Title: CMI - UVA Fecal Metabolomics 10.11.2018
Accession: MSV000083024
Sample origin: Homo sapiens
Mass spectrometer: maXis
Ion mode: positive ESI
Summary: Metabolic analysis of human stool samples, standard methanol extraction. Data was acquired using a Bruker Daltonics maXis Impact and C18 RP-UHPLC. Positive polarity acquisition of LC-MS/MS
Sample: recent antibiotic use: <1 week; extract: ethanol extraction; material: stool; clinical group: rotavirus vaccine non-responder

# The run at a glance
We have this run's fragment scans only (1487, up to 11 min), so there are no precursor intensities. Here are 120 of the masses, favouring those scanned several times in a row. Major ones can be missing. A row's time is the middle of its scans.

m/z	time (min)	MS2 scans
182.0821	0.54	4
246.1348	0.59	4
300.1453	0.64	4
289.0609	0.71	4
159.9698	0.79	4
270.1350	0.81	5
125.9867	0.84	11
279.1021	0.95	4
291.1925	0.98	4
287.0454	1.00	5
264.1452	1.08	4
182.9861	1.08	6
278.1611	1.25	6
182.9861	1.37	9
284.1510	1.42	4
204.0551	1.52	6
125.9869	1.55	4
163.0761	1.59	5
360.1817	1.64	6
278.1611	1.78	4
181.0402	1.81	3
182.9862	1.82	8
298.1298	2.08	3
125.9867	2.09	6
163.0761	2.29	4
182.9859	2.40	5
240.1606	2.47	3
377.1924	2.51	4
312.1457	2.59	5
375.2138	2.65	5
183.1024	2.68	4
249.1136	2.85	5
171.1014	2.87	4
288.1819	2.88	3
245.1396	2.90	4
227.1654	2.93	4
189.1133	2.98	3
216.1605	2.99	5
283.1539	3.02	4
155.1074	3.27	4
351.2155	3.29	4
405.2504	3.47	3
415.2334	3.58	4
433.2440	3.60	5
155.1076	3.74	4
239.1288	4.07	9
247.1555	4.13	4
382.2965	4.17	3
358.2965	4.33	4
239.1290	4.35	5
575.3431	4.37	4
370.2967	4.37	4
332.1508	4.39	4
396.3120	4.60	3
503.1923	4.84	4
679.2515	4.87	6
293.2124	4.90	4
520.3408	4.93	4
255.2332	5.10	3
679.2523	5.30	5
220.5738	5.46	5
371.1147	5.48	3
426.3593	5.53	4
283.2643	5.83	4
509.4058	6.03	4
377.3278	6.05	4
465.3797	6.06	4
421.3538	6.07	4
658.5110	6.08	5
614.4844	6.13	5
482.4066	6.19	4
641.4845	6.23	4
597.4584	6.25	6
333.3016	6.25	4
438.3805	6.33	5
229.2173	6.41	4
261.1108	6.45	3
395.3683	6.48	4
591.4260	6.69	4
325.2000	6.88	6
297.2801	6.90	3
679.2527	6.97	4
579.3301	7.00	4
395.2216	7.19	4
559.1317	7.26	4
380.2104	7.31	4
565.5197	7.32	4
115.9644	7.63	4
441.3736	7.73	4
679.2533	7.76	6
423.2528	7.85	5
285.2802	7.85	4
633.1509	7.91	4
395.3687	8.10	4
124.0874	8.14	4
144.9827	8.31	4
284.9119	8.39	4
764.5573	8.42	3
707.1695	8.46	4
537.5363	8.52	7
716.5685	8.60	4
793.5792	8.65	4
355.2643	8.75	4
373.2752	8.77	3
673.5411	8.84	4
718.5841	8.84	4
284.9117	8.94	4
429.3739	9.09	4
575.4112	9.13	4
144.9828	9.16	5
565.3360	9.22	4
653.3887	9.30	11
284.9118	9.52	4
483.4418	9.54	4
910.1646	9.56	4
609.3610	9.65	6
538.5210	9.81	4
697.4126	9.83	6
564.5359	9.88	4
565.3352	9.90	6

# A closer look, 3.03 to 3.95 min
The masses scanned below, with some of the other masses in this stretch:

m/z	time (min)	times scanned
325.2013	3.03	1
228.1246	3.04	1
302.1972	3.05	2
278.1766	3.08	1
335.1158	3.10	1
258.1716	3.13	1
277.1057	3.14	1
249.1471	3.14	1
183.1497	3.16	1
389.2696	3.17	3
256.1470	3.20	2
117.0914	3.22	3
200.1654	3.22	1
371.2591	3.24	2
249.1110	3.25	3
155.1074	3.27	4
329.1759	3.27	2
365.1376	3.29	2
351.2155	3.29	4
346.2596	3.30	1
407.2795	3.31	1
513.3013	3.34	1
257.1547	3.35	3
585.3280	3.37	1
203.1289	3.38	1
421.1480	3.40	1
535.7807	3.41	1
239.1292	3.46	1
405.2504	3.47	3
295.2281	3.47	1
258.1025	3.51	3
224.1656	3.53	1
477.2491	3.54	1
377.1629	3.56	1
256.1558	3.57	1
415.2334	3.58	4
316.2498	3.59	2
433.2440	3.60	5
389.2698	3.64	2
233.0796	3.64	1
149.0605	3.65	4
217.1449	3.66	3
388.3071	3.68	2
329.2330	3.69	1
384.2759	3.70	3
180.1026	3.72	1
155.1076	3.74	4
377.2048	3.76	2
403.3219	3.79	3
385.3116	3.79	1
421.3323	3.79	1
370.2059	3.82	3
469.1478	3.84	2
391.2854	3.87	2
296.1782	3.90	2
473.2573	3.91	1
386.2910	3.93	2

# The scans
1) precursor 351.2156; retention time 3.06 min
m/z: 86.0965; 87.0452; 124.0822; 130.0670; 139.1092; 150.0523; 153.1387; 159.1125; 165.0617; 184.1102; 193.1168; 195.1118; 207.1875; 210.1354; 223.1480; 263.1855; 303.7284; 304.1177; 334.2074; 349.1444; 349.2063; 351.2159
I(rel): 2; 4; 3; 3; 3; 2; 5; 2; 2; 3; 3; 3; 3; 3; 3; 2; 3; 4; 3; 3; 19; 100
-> Small ions: 153.1387 C9H17N2+, 87.0452 C4H7O2+, 86.0965 C5H12N+. No confident formula. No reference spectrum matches.

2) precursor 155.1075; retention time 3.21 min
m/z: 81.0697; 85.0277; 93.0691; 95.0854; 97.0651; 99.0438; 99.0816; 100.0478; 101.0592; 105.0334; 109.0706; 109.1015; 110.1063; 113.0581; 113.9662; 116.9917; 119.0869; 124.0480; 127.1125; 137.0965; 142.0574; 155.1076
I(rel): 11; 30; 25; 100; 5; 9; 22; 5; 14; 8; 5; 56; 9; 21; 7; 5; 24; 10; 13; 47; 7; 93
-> Ion C9H15O2+, likely [M+H]+ of C9H14O2; structure open. A better scan would help confirm this. (p = 0.93).
Peaks:
81.0697 C6H9+ (loss of C3H6O2)
95.0854 C7H11+ (loss of C2H4O2)
97.0651 C6H9O+ (loss of C3H6O)
99.0438 C5H7O2+ (loss of C4H8)
99.0816 C6H11O+ (loss of C3H4O)
101.0592 C5H9O2+ (loss of C4H6)
109.1015 C8H13+ (loss of CH2O2)
119.0869 C9H11+ (loss of 2 H2O)
127.1125 C8H15O+ (loss of CO)
137.0965 C9H13O+ (loss of H2O)
155.1076 C9H15O2+ precursor

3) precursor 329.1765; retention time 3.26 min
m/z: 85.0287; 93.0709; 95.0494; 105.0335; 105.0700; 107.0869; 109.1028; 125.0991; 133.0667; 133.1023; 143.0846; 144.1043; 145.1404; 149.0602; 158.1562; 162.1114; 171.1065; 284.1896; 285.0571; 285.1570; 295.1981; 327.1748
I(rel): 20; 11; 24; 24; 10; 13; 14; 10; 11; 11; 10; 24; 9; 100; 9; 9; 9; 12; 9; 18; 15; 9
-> Ion C20H25O4+, likely [M+H]+ of C20H24O4; structure open. (p = 0.73).
Peaks:
85.0287 C4H5O2+
93.0709 C7H9+
95.0494 C6H7O+
105.0335 C7H5O+
105.0700 C8H9+
107.0869 C8H11+
133.1023 C10H13+
149.0602 C9H9O2+

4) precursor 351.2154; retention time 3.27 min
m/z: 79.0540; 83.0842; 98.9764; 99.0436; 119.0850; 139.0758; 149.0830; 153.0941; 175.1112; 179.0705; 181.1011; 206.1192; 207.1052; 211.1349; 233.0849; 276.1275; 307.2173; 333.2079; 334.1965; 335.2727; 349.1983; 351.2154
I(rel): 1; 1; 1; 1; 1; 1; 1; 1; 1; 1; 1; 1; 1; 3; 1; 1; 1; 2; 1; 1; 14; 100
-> Ion formula probably C18H32NaO5+. A better scan would help confirm this.

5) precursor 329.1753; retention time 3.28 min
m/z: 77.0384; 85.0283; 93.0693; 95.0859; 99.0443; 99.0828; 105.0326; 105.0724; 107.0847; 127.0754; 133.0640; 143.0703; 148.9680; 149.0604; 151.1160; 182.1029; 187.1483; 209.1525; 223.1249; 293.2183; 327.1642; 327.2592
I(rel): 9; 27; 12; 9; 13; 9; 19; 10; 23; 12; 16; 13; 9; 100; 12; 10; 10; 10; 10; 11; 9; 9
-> The ion is C20H25O4+. (p = 0.98).
Peaks:
77.0384 C6H5+
85.0283 C4H5O2+
93.0693 C7H9+
95.0859 C7H11+
99.0443 C5H7O2+
127.0754 C7H11O2+
143.0703 C7H11O3+
149.0604 C9H9O2+
187.1483 C14H19+

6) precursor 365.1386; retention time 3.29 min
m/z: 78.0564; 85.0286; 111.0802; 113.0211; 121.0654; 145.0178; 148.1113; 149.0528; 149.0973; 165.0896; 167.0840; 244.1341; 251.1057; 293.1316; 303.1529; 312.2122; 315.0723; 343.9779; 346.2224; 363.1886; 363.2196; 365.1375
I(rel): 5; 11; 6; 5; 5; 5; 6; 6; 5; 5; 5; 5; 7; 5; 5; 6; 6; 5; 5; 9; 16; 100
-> Ion formula probably C20H22NaO5+. A better scan would help confirm this.

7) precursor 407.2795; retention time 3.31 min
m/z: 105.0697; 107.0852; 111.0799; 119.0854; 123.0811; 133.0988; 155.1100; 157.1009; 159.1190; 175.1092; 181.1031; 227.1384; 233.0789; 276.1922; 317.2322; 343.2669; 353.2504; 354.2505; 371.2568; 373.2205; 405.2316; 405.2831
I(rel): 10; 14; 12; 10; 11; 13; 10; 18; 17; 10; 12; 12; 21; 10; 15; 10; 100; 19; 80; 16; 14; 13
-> Ion C24H39O5+, likely [M+H]+ of C24H38O5; structure open.

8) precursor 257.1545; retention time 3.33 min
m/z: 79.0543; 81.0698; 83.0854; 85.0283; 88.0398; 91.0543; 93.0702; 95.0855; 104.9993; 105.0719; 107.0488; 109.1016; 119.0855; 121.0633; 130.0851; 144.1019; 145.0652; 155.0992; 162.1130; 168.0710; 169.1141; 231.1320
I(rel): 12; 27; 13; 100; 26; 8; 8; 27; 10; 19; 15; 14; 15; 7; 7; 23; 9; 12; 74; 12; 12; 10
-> Ion formula probably C17H21O2+. A better scan would help confirm this. (p = 0.80).
Peaks:
79.0543 C6H7+
81.0698 C6H9+
83.0854 C6H11+
85.0283 C4H5O2+
91.0543 C7H7+
93.0702 C7H9+
95.0855 C7H11+
107.0488 C7H7O+
109.1016 C8H13+
119.0855 C9H11+
145.0652 C10H9O+

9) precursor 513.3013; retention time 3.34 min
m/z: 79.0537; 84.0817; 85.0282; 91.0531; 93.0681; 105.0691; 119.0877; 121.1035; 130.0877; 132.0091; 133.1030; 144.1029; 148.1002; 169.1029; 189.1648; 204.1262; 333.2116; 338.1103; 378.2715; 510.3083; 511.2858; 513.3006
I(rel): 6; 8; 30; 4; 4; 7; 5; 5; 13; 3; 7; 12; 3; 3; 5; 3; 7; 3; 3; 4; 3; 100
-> Small ions: 144.1029 C7H14NO2+, 85.0282 C4H5O2+, 84.0817 C5H10N+. No confident formula. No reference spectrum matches.

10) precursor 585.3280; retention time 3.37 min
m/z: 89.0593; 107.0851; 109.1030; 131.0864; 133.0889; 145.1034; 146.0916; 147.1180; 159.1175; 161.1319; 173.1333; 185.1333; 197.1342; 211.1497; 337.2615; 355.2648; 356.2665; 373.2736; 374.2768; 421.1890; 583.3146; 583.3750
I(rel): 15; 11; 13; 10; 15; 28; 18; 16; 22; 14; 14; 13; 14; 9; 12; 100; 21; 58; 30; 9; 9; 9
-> [M+H]+ of C30H48O11; a weak lead is Cholic acid glucuronide, CC(CCC(=O)O)C1CCC2C3C(O)CC4CC(OC5OC(C(=O)O)C(O)C(O)C5O)CCC4(C)C3CC(O)C12C or something close to it. (p = 0.59).
Peaks:
89.0593 C4H9O2+
107.0851 C8H11+
131.0864 C10H11+
147.1180 C11H15+
159.1175 C12H15+
173.1333 C13H17+
185.1333 C14H17+
211.1497 C16H19+
355.2648 C24H35O2+
373.2736 C24H37O3+

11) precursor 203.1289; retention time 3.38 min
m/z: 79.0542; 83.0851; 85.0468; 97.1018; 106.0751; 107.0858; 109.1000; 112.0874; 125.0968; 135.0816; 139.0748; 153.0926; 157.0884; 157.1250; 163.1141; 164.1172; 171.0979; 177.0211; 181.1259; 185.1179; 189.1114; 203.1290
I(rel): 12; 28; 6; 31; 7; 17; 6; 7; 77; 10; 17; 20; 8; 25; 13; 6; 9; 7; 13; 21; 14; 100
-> The ion is C10H19O4+. A better scan would help confirm this. (p = 0.97).
Structure candidates for C10H18O4 [M+H]+, most likely first:
COC(=O)CCCCCCCC(=O)O, p=0.13
8-methoxy-6-methyl-8-oxooctanoic acid, COC(=O)CC(C)CCCCC(=O)O, p=0.03
methyl 3-(2-hydroxyethyl)-4-(hydroxymethyl)hex-4-enoate, CC=C(CO)C(CCO)CC(=O)OC, p=0.03
not listed, p=0.81
Peaks:
79.0542 C6H7+
83.0851 C6H11+
97.1018 C7H13+
107.0858 C8H11+
125.0968 C8H13O+ (loss of C2H6O3)
135.0816 C9H11O+
153.0926 C9H13O2+
185.1179 C10H17O3+ (loss of H2O)
203.1290 C10H19O4+ precursor

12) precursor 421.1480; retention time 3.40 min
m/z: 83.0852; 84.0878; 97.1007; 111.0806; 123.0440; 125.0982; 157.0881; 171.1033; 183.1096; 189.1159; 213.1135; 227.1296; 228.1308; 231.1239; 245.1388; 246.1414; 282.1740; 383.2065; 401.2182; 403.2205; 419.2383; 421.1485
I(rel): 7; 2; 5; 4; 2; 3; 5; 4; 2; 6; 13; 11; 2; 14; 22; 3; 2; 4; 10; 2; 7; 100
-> Ion C19H26NaO9+, likely [M+Na]+ of C19H26O9; structure open. This ion alone may not settle the call. (p = 0.84).
Peaks:
83.0852 C6H11+
97.1007 C7H13+
111.0806 C7H11O+
123.0440 C7H7O2+
213.1135 C11H17O4+
227.1296 C12H19O4+
231.1239 C11H19O5+
245.1388 C12H21O5+
421.1485 C19H26NaO9+ precursor

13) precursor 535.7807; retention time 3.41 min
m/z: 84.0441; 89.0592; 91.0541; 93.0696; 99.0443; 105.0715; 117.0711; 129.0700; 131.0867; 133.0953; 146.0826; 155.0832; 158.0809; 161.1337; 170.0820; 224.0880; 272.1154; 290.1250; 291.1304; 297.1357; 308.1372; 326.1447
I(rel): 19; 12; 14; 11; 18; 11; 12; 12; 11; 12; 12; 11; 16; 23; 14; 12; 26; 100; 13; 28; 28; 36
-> Small ions: 170.0820 C8H12NO3+, 161.1337 C12H17+, 131.0867 C10H11+, 129.0700 C10H9+, 117.0711 C9H9+, 99.0443 C5H7O2+, 93.0696 C7H9+, 91.0541 C7H7+, 84.0441 C4H6NO+. No confident formula. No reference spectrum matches.

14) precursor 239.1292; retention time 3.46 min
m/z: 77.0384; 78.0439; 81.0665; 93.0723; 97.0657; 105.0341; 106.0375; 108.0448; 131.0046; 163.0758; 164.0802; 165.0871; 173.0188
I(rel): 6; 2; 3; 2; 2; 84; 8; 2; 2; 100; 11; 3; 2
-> Ion C13H19O4+, likely [M+H]+ of C13H18O4; structure open. A better scan would help confirm this. (p = 0.93).
Structure candidates for C13H18O4 [M+H]+, most likely first:
1-(2-hydroxypropoxy)propan-2-yl benzoate, CC(O)COCC(C)OC(=O)c1ccccc1, p=0.17
1-(1-hydroxypropan-2-yloxy)propan-2-yl benzoate, CC(CO)OCC(C)OC(=O)c1ccccc1, p=0.08
2-(2-hydroxypropoxy)propyl benzoate, CC(O)COC(C)COC(=O)c1ccccc1, p=0.08
3-(3-hydroxypropoxy)propyl benzoate, O=C(OCCCOCCCO)c1ccccc1, p=0.05
2-(1-hydroxypropan-2-yloxy)propyl benzoate, CC(CO)OC(C)COC(=O)c1ccccc1, p=0.04
not listed, p=0.58
Peaks:
77.0384 C6H5+
105.0341 C7H5O+
163.0758 C10H11O2+ (loss of C3H8O2)

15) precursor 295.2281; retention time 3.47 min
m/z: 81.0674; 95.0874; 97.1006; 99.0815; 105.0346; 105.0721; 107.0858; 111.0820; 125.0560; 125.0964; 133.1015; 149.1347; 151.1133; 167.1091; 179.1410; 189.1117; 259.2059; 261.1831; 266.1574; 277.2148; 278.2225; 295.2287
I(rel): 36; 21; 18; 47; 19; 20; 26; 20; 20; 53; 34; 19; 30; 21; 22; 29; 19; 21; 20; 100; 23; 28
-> The ion is C18H31O3+.

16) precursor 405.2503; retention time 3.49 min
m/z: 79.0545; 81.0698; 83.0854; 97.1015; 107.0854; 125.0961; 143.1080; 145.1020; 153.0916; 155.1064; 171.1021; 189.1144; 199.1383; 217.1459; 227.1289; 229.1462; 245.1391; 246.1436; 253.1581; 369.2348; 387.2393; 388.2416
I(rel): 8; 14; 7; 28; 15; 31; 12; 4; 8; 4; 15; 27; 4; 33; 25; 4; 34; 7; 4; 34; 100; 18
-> Ion formula probably C20H37O8+.
Peaks:
79.0545 C6H7+
81.0698 C6H9+
83.0854 C6H11+
97.1015 C7H13+
107.0854 C8H11+
125.0961 C8H13O+
143.1080 C8H15O2+
153.0916 C9H13O2+
171.1021 C9H15O3+
227.1289 C12H19O4+
245.1391 C12H21O5+
387.2393 C20H35O7+ (loss of H2O)

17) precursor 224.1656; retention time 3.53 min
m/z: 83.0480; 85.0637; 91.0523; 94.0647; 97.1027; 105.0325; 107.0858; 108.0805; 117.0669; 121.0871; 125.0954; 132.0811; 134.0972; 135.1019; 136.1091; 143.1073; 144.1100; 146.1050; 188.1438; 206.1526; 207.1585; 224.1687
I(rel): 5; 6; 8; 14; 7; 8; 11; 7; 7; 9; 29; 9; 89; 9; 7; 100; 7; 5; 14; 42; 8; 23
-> Ion C13H22NO2+, likely [M+H]+ of C13H21NO2; structure open. A better scan would help confirm this. (p = 0.92).
Peaks:
94.0647 C6H8N+
107.0858 C8H11+
108.0805 C7H10N+
134.0972 C9H12N+ (loss of C4H10O2)
143.1073 C8H15O2+ (loss of C5H7N)
188.1438 C13H18N+ (loss of 2 H2O)

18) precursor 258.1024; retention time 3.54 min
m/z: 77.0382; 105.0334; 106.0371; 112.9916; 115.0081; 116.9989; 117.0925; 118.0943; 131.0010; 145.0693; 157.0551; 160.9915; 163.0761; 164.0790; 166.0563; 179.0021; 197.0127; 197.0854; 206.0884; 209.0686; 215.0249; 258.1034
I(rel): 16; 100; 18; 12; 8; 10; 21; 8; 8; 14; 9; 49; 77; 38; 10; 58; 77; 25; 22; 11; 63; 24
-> Reads as calcium adduct ion (CaC10H20NO4+). (p = 0.52)

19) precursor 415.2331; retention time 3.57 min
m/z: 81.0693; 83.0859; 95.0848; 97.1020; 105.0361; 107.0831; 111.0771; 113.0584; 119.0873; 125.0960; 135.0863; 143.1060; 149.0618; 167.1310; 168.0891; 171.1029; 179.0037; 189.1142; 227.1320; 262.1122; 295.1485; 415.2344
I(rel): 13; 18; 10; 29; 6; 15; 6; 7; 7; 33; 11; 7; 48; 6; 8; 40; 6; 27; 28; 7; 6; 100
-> Ion formula probably C21H35O8+. A better scan would help confirm this.

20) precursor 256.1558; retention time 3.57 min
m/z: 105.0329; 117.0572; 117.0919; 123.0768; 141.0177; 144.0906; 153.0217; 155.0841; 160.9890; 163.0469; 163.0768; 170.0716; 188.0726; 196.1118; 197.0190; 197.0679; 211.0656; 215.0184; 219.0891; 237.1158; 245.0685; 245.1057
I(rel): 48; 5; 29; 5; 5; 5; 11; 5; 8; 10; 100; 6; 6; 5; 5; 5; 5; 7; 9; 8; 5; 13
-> Ion formula probably C13H22NO4+. (p = 0.72).
Peaks:
105.0329 C7H5O+
117.0919 C6H13O2+
163.0768 C10H11O2+

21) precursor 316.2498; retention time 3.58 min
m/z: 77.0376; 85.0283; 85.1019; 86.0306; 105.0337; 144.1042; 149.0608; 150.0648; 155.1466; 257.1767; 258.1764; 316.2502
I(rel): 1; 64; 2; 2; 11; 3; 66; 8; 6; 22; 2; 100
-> The ion is C17H34NO4+. (p = 1.00).
Peaks:
85.0283 C4H5O2+
105.0337 C7H5O+
149.0608 C9H9O2+
257.1767 C14H25O4+ (loss of C3H9N)
316.2502 C17H34NO4+ precursor

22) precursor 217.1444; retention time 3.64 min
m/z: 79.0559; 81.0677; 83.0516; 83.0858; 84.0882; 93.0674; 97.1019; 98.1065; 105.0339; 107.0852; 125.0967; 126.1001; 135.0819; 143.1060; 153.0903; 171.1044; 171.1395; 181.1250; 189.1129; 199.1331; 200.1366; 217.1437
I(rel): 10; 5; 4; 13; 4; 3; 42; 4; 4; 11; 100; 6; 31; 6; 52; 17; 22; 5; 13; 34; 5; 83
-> Tentatively azelaic acid monoethyl ester, CCOC(=O)CCCCCCCC(=O)O (C11H20O4, [M+H]+). A better scan would help confirm this. (p = 0.65).
Structure candidates for C11H20O4 [M+H]+, most likely first:
azelaic acid monoethyl ester, CCOC(=O)CCCCCCCC(=O)O, p=0.65
not listed, p=0.35
Peaks:
83.0858 C6H11+
97.1019 C7H13+
107.0852 C8H11+
125.0967 C8H13O+ (loss of C3H8O3)
135.0819 C9H11O+
171.1395 C10H19O2+ (loss of CH2O2)
189.1129 C9H17O4+ (loss of C2H4)
199.1331 C11H19O3+ (loss of H2O)
217.1437 C11H21O4+ precursor

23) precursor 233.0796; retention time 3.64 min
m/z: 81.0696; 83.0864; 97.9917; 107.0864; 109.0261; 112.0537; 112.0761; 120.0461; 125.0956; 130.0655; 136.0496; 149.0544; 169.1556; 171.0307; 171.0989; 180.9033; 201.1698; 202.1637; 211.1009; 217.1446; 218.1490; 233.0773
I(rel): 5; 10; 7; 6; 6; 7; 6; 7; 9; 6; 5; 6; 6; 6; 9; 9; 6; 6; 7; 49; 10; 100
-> Small ions: 130.0655 C9H8N+, 112.0761 C6H10NO+, 107.0864 C8H11+, 83.0864 C6H11+, 81.0696 C6H9+. No confident formula. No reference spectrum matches.

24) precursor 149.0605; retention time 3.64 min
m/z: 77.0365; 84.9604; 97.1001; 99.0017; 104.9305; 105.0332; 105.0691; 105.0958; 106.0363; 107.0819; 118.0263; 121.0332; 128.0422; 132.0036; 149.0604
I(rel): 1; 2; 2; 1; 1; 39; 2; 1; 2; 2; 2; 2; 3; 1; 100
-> Ion C9H9O2+, likely [M+H]+ of C9H8O2; structure open. (p = 0.90).
Structure candidates for C9H8O2 [M+H]+, most likely first:
Vinyl benzoate, C=COC(=O)c1ccccc1, p=0.11
Cinnamic acid, O=C(O)C=Cc1ccccc1, p=0.07
not listed, p=0.82
Peaks:
105.0332 C7H5O+ (loss of C2H4O)
149.0604 C9H9O2+ precursor

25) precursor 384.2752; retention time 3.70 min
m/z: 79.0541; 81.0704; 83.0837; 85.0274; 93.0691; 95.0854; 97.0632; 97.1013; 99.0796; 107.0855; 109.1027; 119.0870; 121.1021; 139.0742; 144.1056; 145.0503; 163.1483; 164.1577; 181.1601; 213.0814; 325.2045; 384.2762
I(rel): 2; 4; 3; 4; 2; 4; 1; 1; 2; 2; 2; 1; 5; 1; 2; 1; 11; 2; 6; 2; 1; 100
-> The ion is C21H38NO5+. (p = 0.91).
Peaks:
79.0541 C6H7+
81.0704 C6H9+
95.0854 C7H11+
97.1013 C7H13+
107.0855 C8H11+
119.0870 C9H11+
121.1021 C9H13+
145.0503 C6H9O4+
163.1483 C12H19+
181.1601 C12H21O+
384.2762 C21H38NO5+ precursor

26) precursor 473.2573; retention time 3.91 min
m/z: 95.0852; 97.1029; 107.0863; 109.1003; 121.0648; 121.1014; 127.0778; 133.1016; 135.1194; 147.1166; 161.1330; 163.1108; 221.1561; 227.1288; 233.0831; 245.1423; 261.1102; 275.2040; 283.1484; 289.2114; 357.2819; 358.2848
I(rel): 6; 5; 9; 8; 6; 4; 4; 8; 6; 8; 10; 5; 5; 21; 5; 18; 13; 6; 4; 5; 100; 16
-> Ion C24H41O7S+, likely [M+H]+ of C24H40O7S; structure open. (p = 0.93).
Peaks:
95.0852 C7H11+
107.0863 C8H11+
121.0648 C8H9O+
121.1014 C9H13+
133.1016 C10H13+
147.1166 C11H15+
161.1330 C12H17+
227.1288 C12H19O4+
275.2040 C15H31O2S+
357.2819 C21H41O2S+

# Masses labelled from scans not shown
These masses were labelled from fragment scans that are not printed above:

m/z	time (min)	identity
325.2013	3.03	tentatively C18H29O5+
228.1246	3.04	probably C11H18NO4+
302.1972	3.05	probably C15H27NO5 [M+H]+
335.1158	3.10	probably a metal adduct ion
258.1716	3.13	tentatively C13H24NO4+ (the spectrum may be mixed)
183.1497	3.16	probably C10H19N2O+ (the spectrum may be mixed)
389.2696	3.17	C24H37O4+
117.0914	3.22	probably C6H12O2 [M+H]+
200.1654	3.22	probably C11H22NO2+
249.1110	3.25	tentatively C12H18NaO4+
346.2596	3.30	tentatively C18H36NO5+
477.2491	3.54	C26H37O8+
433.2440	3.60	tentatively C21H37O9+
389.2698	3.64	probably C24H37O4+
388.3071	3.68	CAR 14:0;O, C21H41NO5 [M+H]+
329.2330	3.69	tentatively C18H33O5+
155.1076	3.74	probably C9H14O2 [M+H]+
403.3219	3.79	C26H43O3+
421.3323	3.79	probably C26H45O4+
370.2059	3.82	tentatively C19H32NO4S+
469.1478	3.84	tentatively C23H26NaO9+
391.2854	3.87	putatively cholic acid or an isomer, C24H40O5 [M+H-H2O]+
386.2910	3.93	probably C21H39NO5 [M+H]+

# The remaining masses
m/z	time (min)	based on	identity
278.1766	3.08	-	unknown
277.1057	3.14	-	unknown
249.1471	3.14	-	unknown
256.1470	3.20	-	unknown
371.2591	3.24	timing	probably [M+H-2H2O]+ of the molecule that gives 407.2795 (C24H38O5)
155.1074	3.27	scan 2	probably C9H14O2 [M+H]+
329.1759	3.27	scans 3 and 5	probably C20H24O4 [M+H]+
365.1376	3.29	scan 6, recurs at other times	tentatively C20H22NaO5+ (perhaps background, or a peak's tail)
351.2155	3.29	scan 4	tentatively C18H32NaO5+
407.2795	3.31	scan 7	probably C24H38O5 [M+H]+
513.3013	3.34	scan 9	unknown
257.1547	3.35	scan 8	tentatively C17H21O2+
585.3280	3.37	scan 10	tentatively Cholic acid glucuronide or an isomer, C30H48O11 [M+H]+
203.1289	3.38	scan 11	probably C10H19O4+
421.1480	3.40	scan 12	probably C19H26O9 [M+Na]+
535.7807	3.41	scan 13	unknown
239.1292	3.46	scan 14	probably C13H18O4 [M+H]+
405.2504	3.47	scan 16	tentatively C20H37O8+
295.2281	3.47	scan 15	probably C18H31O3+
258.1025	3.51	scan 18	probably a calcium adduct ion
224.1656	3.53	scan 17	probably C13H21NO2 [M+H]+
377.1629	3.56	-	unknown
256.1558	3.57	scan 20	tentatively C13H22NO4+
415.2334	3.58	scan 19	tentatively C21H35O8+
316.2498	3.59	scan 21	C17H34NO4+
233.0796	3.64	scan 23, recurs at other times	unknown (perhaps background, or a peak's tail)
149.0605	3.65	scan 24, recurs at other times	probably C9H8O2 [M+H]+ (perhaps background, or a peak's tail)
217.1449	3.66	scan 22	tentatively azelaic acid monoethyl ester, C11H20O4 [M+H]+
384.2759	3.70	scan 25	C21H38NO5+
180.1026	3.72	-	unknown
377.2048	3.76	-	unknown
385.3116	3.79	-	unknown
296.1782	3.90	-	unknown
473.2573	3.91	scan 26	probably C24H40O7S [M+H]+

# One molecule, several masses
- At 3.31 min, 2 masses probably come from one molecule, C24H38O5: 407.2795 [M+H]+ and 371.2591 [M+H-2H2O]+.